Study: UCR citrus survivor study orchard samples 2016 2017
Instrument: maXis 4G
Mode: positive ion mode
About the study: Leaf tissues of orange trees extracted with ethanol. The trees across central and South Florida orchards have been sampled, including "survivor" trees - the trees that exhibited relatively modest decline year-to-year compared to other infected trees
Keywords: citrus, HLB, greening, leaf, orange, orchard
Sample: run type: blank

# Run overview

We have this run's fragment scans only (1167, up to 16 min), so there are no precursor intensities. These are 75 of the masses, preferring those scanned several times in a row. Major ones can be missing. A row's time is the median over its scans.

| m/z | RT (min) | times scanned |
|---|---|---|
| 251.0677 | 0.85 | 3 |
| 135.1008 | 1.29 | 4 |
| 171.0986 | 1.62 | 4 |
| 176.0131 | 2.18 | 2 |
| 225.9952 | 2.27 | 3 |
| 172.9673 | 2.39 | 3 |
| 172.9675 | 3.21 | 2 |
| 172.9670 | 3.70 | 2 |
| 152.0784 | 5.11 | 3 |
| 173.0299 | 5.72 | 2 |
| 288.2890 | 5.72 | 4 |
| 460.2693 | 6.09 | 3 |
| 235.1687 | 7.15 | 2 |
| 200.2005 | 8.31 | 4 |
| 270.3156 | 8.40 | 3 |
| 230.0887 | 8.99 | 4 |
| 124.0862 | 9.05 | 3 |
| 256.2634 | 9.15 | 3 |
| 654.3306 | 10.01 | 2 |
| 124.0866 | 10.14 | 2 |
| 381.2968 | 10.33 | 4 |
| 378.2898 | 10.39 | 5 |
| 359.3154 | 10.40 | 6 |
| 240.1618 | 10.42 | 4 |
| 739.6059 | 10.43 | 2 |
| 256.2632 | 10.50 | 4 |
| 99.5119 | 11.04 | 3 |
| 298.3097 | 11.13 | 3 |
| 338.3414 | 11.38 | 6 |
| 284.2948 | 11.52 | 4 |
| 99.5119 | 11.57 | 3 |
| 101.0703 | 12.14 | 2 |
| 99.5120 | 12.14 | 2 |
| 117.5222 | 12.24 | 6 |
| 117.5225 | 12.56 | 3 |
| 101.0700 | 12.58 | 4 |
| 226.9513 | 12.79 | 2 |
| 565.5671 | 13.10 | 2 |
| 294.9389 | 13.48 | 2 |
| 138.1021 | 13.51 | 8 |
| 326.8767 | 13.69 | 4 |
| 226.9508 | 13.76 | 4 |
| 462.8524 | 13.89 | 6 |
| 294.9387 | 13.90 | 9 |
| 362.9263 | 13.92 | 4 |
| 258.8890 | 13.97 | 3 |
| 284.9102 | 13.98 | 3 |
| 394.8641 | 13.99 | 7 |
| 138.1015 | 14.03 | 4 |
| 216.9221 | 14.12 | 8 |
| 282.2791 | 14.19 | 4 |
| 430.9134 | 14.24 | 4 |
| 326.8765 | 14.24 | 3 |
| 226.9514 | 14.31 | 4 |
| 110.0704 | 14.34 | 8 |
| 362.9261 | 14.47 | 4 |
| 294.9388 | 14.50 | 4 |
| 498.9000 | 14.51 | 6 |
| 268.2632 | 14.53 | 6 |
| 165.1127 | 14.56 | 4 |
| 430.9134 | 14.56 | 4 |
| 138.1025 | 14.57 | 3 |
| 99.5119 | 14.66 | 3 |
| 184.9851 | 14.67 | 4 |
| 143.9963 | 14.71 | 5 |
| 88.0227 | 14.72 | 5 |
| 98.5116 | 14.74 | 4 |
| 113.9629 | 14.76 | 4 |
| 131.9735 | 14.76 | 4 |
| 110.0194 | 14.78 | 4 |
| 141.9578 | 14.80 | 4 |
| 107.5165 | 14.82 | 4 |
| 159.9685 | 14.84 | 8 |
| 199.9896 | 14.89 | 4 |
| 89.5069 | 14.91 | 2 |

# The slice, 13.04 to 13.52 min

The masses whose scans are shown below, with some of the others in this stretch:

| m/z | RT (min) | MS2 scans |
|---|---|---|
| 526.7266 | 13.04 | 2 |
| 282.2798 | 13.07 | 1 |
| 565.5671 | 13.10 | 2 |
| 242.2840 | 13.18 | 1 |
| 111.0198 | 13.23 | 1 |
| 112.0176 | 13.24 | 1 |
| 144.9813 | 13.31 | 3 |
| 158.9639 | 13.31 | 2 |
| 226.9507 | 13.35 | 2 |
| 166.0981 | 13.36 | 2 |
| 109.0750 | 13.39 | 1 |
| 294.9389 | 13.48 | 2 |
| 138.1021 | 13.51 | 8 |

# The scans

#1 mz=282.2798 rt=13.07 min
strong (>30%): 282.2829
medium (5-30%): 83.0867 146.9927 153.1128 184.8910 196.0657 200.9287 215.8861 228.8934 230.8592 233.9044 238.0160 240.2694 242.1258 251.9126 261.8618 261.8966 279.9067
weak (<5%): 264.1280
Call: Neutral losses: C2H2O to 240.2694.

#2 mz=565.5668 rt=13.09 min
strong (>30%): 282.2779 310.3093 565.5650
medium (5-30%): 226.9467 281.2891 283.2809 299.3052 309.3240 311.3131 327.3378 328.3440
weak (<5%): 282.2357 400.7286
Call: [M+H]+ of C36H72N2O2; probably N-[2-(hexadecanoylamino)ethyl]octadecanamide, CCCCCCCCCCCCCCCCCC(=O)NCCNC(=O)CCCCCCCCCCCCCCC or a near isomer.
Peaks: 565.5650 precursor; 327.3378 C20H43N2O+; 310.3093 C20H40NO+; 309.3240 C20H41N2+; 299.3052 C18H39N2O+; 282.2779 C18H36NO+

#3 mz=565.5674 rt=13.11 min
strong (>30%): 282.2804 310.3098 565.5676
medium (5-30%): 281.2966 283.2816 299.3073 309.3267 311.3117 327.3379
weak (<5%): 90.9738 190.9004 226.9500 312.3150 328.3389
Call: [M+H]+ of C36H72N2O2; probably N-[2-(hexadecanoylamino)ethyl]octadecanamide, CCCCCCCCCCCCCCCCCC(=O)NCCNC(=O)CCCCCCCCCCCCCCC or a near isomer.
Peaks: 565.5676 precursor; 327.3379 C20H43N2O+; 310.3098 C20H40NO+; 309.3267 C20H41N2+; 299.3073 C18H39N2O+; 282.2804 C18H36NO+; 281.2966 C18H37N2+

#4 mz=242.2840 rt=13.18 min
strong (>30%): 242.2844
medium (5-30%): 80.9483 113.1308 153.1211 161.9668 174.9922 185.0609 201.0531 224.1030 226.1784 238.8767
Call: Ion formula probably C16H36N+.

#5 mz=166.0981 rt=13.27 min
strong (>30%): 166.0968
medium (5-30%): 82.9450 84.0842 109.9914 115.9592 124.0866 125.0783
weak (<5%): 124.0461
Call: Ion formula probably C8H12N3O+. A better scan would help confirm this.

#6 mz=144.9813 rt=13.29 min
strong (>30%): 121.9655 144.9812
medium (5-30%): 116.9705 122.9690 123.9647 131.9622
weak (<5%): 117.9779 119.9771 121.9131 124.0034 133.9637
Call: Likely inorganic or metal-containing ion.

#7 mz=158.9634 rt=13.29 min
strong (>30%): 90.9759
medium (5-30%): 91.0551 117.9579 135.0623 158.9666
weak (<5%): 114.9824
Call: Likely salt cluster ion. A better scan would help confirm this.

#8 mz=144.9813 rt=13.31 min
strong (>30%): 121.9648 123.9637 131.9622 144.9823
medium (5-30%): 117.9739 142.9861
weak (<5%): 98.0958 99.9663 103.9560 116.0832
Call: Likely inorganic or metal-containing ion.

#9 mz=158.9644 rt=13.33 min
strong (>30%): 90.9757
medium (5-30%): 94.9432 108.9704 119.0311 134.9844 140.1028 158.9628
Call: Likely salt cluster ion. A better scan would help confirm this.

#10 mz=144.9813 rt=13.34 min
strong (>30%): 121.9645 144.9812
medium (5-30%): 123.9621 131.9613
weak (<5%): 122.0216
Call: Likely inorganic or metal-containing ion.

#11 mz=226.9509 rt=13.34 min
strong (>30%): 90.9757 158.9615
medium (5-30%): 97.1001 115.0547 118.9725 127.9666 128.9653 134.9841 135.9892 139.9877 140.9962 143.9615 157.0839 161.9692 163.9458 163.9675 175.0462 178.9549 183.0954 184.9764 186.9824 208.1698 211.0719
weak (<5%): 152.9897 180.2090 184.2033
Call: Likely salt cluster ion. A better scan would help confirm this.

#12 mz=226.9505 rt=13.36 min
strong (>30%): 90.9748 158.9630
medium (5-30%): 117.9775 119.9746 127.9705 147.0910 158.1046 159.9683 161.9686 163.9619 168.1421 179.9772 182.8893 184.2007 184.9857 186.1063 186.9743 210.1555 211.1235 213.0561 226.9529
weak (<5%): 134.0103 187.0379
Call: Likely salt cluster ion.

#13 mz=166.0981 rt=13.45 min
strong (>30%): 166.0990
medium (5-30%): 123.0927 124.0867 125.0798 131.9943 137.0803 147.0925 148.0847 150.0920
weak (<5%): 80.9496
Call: Neutral losses: C2H2O to 124.0867, HNCO to 123.0927.

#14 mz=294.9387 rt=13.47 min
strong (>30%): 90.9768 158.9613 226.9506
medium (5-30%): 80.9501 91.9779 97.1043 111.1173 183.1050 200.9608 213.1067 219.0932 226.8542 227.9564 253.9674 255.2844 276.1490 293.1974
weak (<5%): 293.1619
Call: Likely salt cluster ion.

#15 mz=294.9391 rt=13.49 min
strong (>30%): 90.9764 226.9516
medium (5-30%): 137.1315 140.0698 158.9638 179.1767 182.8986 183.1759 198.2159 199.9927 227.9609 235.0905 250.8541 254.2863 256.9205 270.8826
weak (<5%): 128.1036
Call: Likely salt cluster ion.

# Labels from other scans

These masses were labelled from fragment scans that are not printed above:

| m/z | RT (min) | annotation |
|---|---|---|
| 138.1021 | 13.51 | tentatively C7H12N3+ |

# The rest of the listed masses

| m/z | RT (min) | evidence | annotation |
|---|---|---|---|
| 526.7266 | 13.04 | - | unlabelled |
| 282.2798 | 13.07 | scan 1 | unlabelled |
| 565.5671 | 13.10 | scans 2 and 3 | likely N-[2-(hexadecanoylamino)ethyl]octadecanamide or an isomer, C36H72N2O2 [M+H]+, usually a lab contaminant |
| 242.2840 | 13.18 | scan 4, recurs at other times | tentatively C16H36N+ (perhaps background, or a peak's tail) |
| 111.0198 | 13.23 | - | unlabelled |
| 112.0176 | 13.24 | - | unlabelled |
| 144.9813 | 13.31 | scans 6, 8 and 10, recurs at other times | probably an inorganic or metal-containing ion (perhaps background, or a peak's tail) |
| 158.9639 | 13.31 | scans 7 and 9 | probably a salt cluster ion |
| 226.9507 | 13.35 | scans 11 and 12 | probably a salt cluster ion |
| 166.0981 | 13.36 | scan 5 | tentatively C8H12N3O+ |
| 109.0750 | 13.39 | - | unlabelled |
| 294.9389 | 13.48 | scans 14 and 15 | probably a salt cluster ion |